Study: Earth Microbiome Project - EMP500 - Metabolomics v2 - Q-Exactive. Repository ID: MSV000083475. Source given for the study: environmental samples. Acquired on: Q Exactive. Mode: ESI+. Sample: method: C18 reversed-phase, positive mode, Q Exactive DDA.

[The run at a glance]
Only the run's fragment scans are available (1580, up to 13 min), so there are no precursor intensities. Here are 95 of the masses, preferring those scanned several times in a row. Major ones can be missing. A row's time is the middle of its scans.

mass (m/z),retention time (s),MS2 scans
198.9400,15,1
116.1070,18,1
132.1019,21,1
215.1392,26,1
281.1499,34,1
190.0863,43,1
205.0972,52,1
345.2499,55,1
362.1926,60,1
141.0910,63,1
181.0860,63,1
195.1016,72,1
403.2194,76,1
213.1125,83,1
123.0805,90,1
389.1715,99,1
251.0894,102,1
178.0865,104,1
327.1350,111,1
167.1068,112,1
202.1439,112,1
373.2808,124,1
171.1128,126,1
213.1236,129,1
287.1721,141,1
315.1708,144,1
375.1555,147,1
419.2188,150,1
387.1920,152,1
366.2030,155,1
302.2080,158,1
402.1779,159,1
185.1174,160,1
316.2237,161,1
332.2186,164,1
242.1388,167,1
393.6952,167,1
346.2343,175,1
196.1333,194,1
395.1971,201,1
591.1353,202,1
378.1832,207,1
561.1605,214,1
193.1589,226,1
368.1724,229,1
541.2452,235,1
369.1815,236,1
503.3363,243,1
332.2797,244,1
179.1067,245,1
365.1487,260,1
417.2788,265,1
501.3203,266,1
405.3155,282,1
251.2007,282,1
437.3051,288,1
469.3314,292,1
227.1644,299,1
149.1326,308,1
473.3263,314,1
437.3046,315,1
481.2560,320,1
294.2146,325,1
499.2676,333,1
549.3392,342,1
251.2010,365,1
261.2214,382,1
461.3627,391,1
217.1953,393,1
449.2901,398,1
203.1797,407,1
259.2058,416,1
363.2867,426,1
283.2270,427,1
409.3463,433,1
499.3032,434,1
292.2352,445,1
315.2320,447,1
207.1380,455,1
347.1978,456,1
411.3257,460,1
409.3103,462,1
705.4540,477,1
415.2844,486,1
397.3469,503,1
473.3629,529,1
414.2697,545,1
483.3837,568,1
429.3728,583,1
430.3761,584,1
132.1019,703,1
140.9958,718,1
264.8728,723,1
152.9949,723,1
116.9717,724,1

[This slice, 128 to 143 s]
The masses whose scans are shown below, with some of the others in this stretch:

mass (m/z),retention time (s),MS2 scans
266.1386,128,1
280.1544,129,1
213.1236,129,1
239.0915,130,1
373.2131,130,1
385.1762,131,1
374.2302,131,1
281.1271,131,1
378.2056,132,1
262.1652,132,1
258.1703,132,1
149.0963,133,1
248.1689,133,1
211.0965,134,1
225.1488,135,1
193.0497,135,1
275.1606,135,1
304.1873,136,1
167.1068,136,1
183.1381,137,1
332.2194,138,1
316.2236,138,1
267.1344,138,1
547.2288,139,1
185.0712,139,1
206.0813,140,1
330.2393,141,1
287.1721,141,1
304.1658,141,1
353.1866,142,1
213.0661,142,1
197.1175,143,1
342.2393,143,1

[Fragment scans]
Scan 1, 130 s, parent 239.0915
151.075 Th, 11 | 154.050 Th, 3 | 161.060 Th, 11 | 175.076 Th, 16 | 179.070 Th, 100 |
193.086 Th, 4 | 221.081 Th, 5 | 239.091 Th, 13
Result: Ion C12H15O5+, likely [M+H]+ of C12H14O5; structure open.
Peak assignments: 151.075 = C9H11O2+ (loss of C3H4O3) | 161.060 = C10H9O2+ (loss of C2H6O3) | 175.076 = C11H11O2+ (loss of CH2O2 + H2O) | 179.070 = C10H11O3+ (loss of C2H4O2) | 221.081 = C12H13O4+ (loss of H2O) | 239.091 = C12H15O5+ precursor

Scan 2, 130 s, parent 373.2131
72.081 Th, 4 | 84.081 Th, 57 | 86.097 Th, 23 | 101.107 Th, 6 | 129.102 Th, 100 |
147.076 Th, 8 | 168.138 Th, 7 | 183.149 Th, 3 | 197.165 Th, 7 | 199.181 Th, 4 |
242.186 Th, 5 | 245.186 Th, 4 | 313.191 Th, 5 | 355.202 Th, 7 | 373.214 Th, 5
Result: Tentative formulas, best first: C21H29N2O4+ 0.87. Top candidate: [M+H]+ of C21H28N2O4. Under C21H29N2O4+: fragment formulas: 355.202 C21H27N2O3+, 313.191 C19H25N2O2+, 199.181 C11H23N2O+, 197.165 C11H21N2O+, 168.138 C10H18NO+, 147.076 C5H11N2O3+, 129.102 C6H13N2O+, 101.107 C5H13N2+, 86.097 C5H12N+, 84.081 C5H10N+, 72.081 C4H10N+. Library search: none. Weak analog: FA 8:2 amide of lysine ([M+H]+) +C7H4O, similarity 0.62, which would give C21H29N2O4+.

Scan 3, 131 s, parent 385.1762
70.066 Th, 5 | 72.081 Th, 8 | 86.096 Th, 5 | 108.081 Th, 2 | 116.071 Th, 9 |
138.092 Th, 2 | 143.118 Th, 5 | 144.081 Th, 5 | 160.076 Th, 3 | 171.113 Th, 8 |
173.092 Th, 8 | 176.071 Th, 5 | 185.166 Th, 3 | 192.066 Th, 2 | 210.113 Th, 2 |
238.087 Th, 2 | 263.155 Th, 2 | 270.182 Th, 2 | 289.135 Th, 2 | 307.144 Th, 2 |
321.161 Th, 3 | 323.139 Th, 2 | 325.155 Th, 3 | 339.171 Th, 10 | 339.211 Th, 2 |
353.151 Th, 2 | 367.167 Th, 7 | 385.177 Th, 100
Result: Ion C21H25N2O5+, likely [M+H]+ of C21H24N2O5; structure open.
Peak assignments: 70.066 = C4H8N+ | 72.081 = C4H10N+ | 86.096 = C5H12N+ | 108.081 = C7H10N+ | 116.071 = C5H10NO2+ | 138.092 = C8H12NO+ | 143.118 = C7H15N2O+ | 144.081 = C10H10N+ | 160.076 = C10H10NO+ | 171.113 = C8H15N2O2+ | 173.092 = C7H13N2O3+ | 176.071 = C10H10NO2+ | 192.066 = C10H10NO3+ | 210.113 = C11H16NO3+ | 238.087 = C15H12NO2+ | 263.155 = C18H19N2+ | 289.135 = C19H17N2O+ | 307.144 = C19H19N2O2+ (loss of C2H6O3) | 321.161 = C20H21N2O2+ (loss of CH2O2 + H2O) | 323.139 = C19H19N2O3+ (loss of C2H6O2) | 325.155 = C19H21N2O3+ (loss of C2H4O2) | 339.171 = C20H23N2O3+ (loss of CH2O2) | 385.177 = C21H25N2O5+ precursor

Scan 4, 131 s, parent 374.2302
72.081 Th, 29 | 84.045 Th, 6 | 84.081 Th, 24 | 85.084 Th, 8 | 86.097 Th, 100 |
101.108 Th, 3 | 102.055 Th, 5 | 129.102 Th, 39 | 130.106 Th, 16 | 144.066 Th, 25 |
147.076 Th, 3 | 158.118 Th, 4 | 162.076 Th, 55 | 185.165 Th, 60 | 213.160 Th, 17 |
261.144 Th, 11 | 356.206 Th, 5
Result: Ion C17H32N3O6+, likely [M+H]+ of C17H31N3O6; structure open.
Peak assignments: 72.081 = C4H10N+ | 84.045 = C4H6NO+ | 84.081 = C5H10N+ | 86.097 = C5H12N+ | 102.055 = C4H8NO2+ | 129.102 = C6H13N2O+ | 144.066 = C6H10NO3+ | 162.076 = C6H12NO4+ | 185.165 = C10H21N2O+ | 213.160 = C11H21N2O2+ | 261.144 = C11H21N2O5+

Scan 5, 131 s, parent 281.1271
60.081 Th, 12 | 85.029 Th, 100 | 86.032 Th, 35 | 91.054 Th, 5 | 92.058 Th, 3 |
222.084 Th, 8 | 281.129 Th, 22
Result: Tentative composition C17H17N2O2+.
Peak assignments: 60.081 = C3H10N+ | 85.029 = C4H5O2+ | 91.054 = C7H7+ | 281.129 = C17H17N2O2+ precursor

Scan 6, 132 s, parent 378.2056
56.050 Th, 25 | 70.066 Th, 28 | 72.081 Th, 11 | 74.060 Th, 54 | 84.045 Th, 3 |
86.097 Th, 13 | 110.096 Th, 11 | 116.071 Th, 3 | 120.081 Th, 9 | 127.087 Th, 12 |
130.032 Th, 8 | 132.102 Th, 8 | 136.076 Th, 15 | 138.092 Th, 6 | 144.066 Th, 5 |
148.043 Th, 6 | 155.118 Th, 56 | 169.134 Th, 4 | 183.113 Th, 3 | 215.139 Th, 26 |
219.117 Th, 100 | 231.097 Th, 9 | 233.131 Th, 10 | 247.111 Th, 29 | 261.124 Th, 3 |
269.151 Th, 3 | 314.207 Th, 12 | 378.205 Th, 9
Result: Ion C16H32N3O5S+, likely [M+H]+ of C16H31N3O5S; structure open.
Peak assignments: 56.050 = C3H6N+ | 70.066 = C4H8N+ | 72.081 = C4H10N+ | 74.060 = C3H8NO+ | 86.097 = C5H12N+ | 110.096 = C7H12N+ | 120.081 = C8H10N+ | 127.087 = C6H11N2O+ | 130.032 = C5H8NOS+ | 132.102 = C6H14NO2+ | 136.076 = C8H10NO+ | 138.092 = C8H12NO+ | 144.066 = C6H10NO3+ | 148.043 = C5H10NO2S+ | 155.118 = C8H15N2O+ | 169.134 = C9H17N2O+ | 215.139 = C10H19N2O3+ | 219.117 = C9H19N2O2S+ | 231.097 = C9H15N2O5+ | 247.111 = C10H19N2O3S+ | 314.207 = C15H28N3O4+ (loss of CH4OS) | 378.205 = C16H32N3O5S+ precursor

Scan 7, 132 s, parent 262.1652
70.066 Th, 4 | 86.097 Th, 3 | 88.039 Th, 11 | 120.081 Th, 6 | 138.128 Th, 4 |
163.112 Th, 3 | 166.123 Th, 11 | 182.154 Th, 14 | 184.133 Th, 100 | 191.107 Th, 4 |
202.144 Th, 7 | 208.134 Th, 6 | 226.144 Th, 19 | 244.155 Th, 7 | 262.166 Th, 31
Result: Composition C12H24NO5+; not identified further.
Peak assignments: 88.039 = C3H6NO2+ | 120.081 = C8H10N+ | 166.123 = C10H16NO+ | 182.154 = C11H20NO+ (loss of CH4O4) | 184.133 = C10H18NO2+ (loss of C2H6O3) | 191.107 = C12H15O2+ | 202.144 = C10H20NO3+ (loss of C2H4O2) | 208.134 = C12H18NO2+ (loss of 3 H2O) | 226.144 = C12H20NO3+ (loss of 2 H2O) | 244.155 = C12H22NO4+ (loss of H2O) | 262.166 = C12H24NO5+ precursor

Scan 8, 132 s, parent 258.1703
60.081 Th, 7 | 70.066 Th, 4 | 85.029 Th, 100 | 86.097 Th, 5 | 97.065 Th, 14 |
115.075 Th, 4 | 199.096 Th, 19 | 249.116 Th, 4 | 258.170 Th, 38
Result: Lipid: CAR 6:1 (C13H23NO4, [M+H]+).
Peak assignments: 60.081 = C3H10N+ | 85.029 = C4H5O2+ | 86.097 = C5H12N+ | 97.065 = C6H9O+ | 115.075 = C6H11O2+ | 199.096 = C10H15O4+ (loss of C3H9N) | 258.170 = C13H24NO4+ precursor

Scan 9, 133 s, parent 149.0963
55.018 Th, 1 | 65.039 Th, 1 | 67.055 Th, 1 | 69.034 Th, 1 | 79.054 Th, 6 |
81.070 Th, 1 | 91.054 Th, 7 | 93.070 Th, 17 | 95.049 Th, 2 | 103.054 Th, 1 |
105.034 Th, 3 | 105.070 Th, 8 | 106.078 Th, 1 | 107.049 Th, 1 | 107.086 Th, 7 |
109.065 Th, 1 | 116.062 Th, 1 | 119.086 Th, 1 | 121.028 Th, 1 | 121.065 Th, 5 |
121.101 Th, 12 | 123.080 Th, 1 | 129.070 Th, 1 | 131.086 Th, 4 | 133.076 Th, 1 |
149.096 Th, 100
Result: Composition C10H13O+; not identified further.
Peak assignments: 55.018 = C3H3O+ (loss of C7H10) | 65.039 = C5H5+ (loss of C5H8O) | 69.034 = C4H5O+ (loss of C6H8) | 79.054 = C6H7+ (loss of C4H6O) | 81.070 = C6H9+ (loss of C4H4O) | 91.054 = C7H7+ (loss of C3H6O) | 93.070 = C7H9+ (loss of C3H4O) | 95.049 = C6H7O+ (loss of C4H6) | 103.054 = C8H7+ (loss of C2H6O) | 105.034 = C7H5O+ (loss of C3H8) | 105.070 = C8H9+ (loss of C2H4O) | 107.049 = C7H7O+ (loss of C3H6) | 107.086 = C8H11+ (loss of C2H2O) | 109.065 = C7H9O+ (loss of C3H4) | 119.086 = C9H11+ (loss of CH2O) | 121.065 = C8H9O+ (loss of C2H4) | 123.080 = C8H11O+ (loss of C2H2) | 131.086 = C10H11+ (loss of H2O) | 149.096 = C10H13O+ precursor

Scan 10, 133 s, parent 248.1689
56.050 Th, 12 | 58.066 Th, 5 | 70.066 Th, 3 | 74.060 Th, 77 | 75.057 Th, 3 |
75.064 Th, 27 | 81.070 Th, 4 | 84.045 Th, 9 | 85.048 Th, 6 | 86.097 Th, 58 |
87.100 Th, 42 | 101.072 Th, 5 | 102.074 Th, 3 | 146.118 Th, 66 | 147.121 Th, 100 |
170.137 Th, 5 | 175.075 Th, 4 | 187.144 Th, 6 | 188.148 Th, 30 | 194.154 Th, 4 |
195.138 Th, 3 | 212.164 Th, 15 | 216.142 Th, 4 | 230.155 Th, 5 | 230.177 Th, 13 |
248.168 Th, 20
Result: Precursor loses C2H4O2 to 188.148. Small ions: 146.118 C7H16NO2+, 86.097 C5H12N+, 74.060 C3H8NO+, 56.050 C3H6N+. No formula scored well. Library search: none.

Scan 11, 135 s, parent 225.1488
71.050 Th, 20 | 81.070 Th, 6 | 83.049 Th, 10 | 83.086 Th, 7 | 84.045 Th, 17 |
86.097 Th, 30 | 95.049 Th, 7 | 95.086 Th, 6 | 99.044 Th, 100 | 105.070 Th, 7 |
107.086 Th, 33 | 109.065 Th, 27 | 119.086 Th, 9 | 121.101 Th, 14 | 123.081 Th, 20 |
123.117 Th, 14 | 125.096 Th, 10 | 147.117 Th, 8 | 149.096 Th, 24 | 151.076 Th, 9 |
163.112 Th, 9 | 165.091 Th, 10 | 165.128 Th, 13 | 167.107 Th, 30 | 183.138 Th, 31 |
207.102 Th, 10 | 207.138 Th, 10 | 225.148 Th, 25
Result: Level 4: C13H21O3+.
Peak assignments: 71.050 = C4H7O+ | 81.070 = C6H9+ | 83.049 = C5H7O+ | 83.086 = C6H11+ | 95.049 = C6H7O+ | 95.086 = C7H11+ | 99.044 = C5H7O2+ | 105.070 = C8H9+ | 107.086 = C8H11+ | 109.065 = C7H9O+ | 119.086 = C9H11+ | 123.081 = C8H11O+ | 123.117 = C9H15+ | 125.096 = C8H13O+ | 149.096 = C10H13O+ (loss of C3H8O2) | 151.076 = C9H11O2+ (loss of C4H10O) | 163.112 = C11H15O+ (loss of C2H6O2) | 165.091 = C10H13O2+ (loss of C3H8O) | 165.128 = C11H17O+ (loss of C2H4O2) | 167.107 = C10H15O2+ (loss of C3H6O) | 183.138 = C11H19O2+ (loss of C2H2O) | 207.138 = C13H19O2+ (loss of H2O) | 225.148 = C13H21O3+ precursor

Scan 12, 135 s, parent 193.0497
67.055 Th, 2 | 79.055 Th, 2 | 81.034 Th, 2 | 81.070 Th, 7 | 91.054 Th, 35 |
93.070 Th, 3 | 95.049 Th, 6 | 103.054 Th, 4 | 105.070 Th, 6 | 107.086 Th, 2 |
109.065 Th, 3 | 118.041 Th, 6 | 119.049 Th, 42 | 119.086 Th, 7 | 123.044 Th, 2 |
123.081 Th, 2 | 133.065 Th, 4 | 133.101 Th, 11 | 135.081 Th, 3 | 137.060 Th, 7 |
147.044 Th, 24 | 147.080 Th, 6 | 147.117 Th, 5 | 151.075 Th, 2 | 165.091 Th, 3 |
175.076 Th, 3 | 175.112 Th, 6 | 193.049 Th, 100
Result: Ion C10H9O4+, likely [M+H]+ of C10H8O4; structure open.
Peak assignments: 79.055 = C6H7+ | 81.034 = C5H5O+ | 91.054 = C7H7+ | 93.070 = C7H9+ (loss of C3O4) | 95.049 = C6H7O+ (loss of C4H2O3) | 103.054 = C8H7+ (loss of C2H2O4) | 105.070 = C8H9+ (loss of C2O4) | 109.065 = C7H9O+ (loss of C3O3) | 118.041 = C8H6O+• | 119.049 = C8H7O+ (loss of C2H2O3) | 123.044 = C7H7O2+ (loss of C3H2O2) | 137.060 = C8H9O2+ (loss of C2O2) | 147.044 = C9H7O2+ (loss of CH2O2) | 193.049 = C10H9O4+ precursor
Chance of each structure for C10H8O4 [M+H]+: 0.08 4-Methylesculetin, Cc1cc(=O)oc2cc(O)c(O)cc12 | 0.05 4-Methyldaphnetin, Cc1cc(=O)oc2c(O)c(O)ccc12 | 0.87 other

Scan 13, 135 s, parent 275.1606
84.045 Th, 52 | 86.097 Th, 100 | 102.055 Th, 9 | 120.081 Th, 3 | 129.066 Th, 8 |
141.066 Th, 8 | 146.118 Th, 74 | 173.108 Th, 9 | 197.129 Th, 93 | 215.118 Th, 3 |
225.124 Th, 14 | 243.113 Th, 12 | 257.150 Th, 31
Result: Ion C12H23N2O5+, likely [M+H]+ of C12H22N2O5; structure open.
Peak assignments: 84.045 = C4H6NO+ | 86.097 = C5H12N+ | 102.055 = C4H8NO2+ | 129.066 = C5H9N2O2+ | 141.066 = C6H9N2O2+ | 146.118 = C7H16NO2+ | 173.108 = C11H13N2+ | 197.129 = C10H17N2O2+ (loss of C2H6O3) | 225.124 = C11H17N2O3+ | 257.150 = C12H21N2O4+ (loss of H2O)
Chance of each structure for C12H22N2O5 [M+H]+: 0.18 COC(=O)C(CC(C)C)NC(=O)C(N)CCC(=O)O (in silico) | 0.82 other

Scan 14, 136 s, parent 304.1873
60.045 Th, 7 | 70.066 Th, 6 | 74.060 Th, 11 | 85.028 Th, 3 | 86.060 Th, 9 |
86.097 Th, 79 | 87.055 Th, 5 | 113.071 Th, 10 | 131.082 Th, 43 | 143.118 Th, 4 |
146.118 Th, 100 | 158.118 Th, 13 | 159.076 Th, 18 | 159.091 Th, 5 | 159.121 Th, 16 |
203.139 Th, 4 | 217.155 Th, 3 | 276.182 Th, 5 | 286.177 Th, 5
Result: Ion C13H26N3O5+, likely [M+H]+ of C13H25N3O5; structure open. Likely class: Polypeptides.
Peak assignments: 60.045 = C2H6NO+ | 70.066 = C4H8N+ | 74.060 = C3H8NO+ | 86.060 = C4H8NO+ | 86.097 = C5H12N+ | 87.055 = C3H7N2O+ | 113.071 = C5H9N2O+ | 131.082 = C5H11N2O2+ | 146.118 = C7H16NO2+ | 158.118 = C8H16NO2+ | 159.076 = C6H11N2O3+ | 159.091 = C10H11N2+ | 286.177 = C13H24N3O4+ (loss of H2O)

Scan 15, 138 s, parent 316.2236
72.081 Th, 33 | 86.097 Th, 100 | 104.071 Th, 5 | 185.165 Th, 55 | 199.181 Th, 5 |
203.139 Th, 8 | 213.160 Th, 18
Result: Ion C15H30N3O4+, likely [M+H]+ of C15H29N3O4; structure open.
Peak assignments: 72.081 = C4H10N+ | 86.097 = C5H12N+ | 104.071 = C4H10NO2+ | 185.165 = C10H21N2O+ | 199.181 = C11H23N2O+ | 203.139 = C9H19N2O3+ | 213.160 = C11H21N2O2+

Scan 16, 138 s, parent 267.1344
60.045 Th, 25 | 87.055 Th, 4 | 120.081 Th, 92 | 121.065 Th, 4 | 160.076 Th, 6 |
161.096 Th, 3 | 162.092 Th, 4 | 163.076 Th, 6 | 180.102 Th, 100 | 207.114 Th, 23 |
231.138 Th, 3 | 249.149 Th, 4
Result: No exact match. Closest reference: 3-hydroxypentanoyl phenylalanine, CCC(O)CC(=O)NC(Cc1ccccc1)C(=O)O ([M+H]+ 266.1387), shifted by +0.9952 (+N -CH). That gives C13H18N2O4 ([M+H]+). The formula is firmer than the structure.
Peak assignments: 60.045 = C2H6NO+ | 120.081 = C8H10N+ | 121.065 = C8H9O+ | 163.076 = C10H11O2+ | 180.102 = C10H14NO2+ (loss of C3H5NO2) | 207.114 = C11H15N2O2+ (loss of C2H4O2)

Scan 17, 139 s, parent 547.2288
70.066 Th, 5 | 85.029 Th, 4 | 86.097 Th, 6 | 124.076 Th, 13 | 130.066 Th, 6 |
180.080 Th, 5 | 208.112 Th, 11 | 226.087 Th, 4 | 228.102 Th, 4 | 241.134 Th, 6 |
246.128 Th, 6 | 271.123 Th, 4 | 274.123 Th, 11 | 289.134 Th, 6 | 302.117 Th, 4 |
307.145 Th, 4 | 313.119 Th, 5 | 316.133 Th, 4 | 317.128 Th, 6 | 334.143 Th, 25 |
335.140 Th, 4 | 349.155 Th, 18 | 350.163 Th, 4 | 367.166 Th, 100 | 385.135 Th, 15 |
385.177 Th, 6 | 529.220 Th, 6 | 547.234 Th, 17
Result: Ion C27H35N2O10+, likely [M+H]+ of C27H34N2O10; structure open.
Peak assignments: 70.066 = C4H8N+ | 86.097 = C5H12N+ | 124.076 = C7H10NO+ | 130.066 = C9H8N+ | 180.080 = C13H10N+ | 208.112 = C15H14N+ | 226.087 = C14H12NO2+ | 241.134 = C15H17N2O+ | 246.128 = C18H16N+ | 274.123 = C19H16NO+ | 289.134 = C19H17N2O+ | 307.145 = C19H19N2O2+ | 313.119 = C17H17N2O4+ | 334.143 = C21H20NO3+ | 349.155 = C21H21N2O3+ | 367.166 = C21H23N2O4+ | 547.234 = C27H35N2O10+ precursor

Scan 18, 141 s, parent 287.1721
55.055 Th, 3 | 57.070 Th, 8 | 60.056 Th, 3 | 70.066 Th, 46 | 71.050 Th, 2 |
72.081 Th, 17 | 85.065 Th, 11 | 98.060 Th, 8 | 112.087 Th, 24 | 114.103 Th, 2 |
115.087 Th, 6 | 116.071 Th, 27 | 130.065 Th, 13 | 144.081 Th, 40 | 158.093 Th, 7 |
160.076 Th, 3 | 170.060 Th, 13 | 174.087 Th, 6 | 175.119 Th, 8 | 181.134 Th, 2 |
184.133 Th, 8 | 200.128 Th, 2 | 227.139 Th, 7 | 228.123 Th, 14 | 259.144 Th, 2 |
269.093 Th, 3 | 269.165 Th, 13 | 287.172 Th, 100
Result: Ion C12H23N4O4+, likely [M+H]+ of C12H22N4O4; structure open.
Peak assignments: 55.055 = C4H7+ | 57.070 = C4H9+ | 70.066 = C4H8N+ | 71.050 = C4H7O+ | 72.081 = C4H10N+ | 85.065 = C5H9O+ | 98.060 = C5H8NO+ | 112.087 = C5H10N3+ | 114.103 = C5H12N3+ | 115.087 = C5H11N2O+ | 116.071 = C5H10NO2+ | 130.065 = C9H8N+ | 144.081 = C10H10N+ | 158.093 = C6H12N3O2+ | 160.076 = C10H10NO+ | 174.087 = C6H12N3O3+ | 175.119 = C6H15N4O2+ | 181.134 = C10H17N2O+ | 184.133 = C10H18NO2+ | 200.128 = C10H18NO3+ (loss of C2H5N3O) | 227.139 = C11H19N2O3+ (loss of CH4N2O) | 228.123 = C11H18NO4+ (loss of CH5N3) | 287.172 = C12H23N4O4+ precursor

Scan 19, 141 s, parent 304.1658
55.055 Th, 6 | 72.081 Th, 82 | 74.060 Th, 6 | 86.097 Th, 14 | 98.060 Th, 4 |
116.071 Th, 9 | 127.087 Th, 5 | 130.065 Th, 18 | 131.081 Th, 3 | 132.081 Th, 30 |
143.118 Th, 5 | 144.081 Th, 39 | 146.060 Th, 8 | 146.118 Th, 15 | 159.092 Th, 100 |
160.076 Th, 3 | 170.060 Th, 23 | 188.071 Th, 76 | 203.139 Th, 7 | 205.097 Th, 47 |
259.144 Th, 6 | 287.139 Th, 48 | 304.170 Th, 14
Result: Tentative: Val-trp (C16H21N3O3, [M+H]+), CC(C)C(N)C(=O)NC(Cc1c[nH]c2ccccc12)C(=O)O, or a close isomer.
Peak assignments: 55.055 = C4H7+ | 72.081 = C4H10N+ | 74.060 = C3H8NO+ | 86.097 = C5H12N+ | 116.071 = C5H10NO2+ | 127.087 = C6H11N2O+ | 130.065 = C9H8N+ | 132.081 = C9H10N+ | 143.118 = C7H15N2O+ | 144.081 = C10H10N+ | 146.060 = C9H8NO+ | 159.092 = C10H11N2+ | 170.060 = C11H8NO+ | 188.071 = C11H10NO2+ | 205.097 = C11H13N2O2+ (loss of C5H9NO) | 287.139 = C16H19N2O3+ (loss of NH3)

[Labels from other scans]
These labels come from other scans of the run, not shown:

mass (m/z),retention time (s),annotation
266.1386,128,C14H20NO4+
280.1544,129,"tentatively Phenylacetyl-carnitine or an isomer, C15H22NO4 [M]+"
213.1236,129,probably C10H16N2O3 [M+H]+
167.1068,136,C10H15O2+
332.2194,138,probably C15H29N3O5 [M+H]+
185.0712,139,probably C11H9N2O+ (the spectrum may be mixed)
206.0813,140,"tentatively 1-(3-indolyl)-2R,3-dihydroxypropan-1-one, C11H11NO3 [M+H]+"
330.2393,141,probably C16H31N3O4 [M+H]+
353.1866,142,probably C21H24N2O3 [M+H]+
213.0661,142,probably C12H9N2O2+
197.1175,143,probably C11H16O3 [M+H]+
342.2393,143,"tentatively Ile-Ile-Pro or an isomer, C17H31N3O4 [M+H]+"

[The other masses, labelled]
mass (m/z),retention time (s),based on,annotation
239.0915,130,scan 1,probably C12H14O5 [M+H]+
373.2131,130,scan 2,not assigned
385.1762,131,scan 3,probably C21H24N2O5 [M+H]+
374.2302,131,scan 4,probably C17H31N3O6 [M+H]+
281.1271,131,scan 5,tentatively C17H17N2O2+
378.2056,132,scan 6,probably C16H31N3O5S [M+H]+
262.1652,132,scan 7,C12H24NO5+
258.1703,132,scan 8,"CAR 6:1, C13H23NO4 [M+H]+"
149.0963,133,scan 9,C10H13O+
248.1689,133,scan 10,not assigned
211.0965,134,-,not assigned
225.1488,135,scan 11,C13H21O3+
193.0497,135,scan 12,probably C10H8O4 [M+H]+
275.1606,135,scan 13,probably C12H22N2O5 [M+H]+
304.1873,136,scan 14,probably C13H25N3O5 [M+H]+
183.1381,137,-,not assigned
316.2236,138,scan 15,probably C15H29N3O4 [M+H]+
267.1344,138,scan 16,probably C13H18N2O4 [M+H]+
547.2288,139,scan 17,probably C27H34N2O10 [M+H]+
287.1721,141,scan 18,probably C12H22N4O4 [M+H]+
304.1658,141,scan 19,"tentatively Val-trp or an isomer, C16H21N3O3 [M+H]+"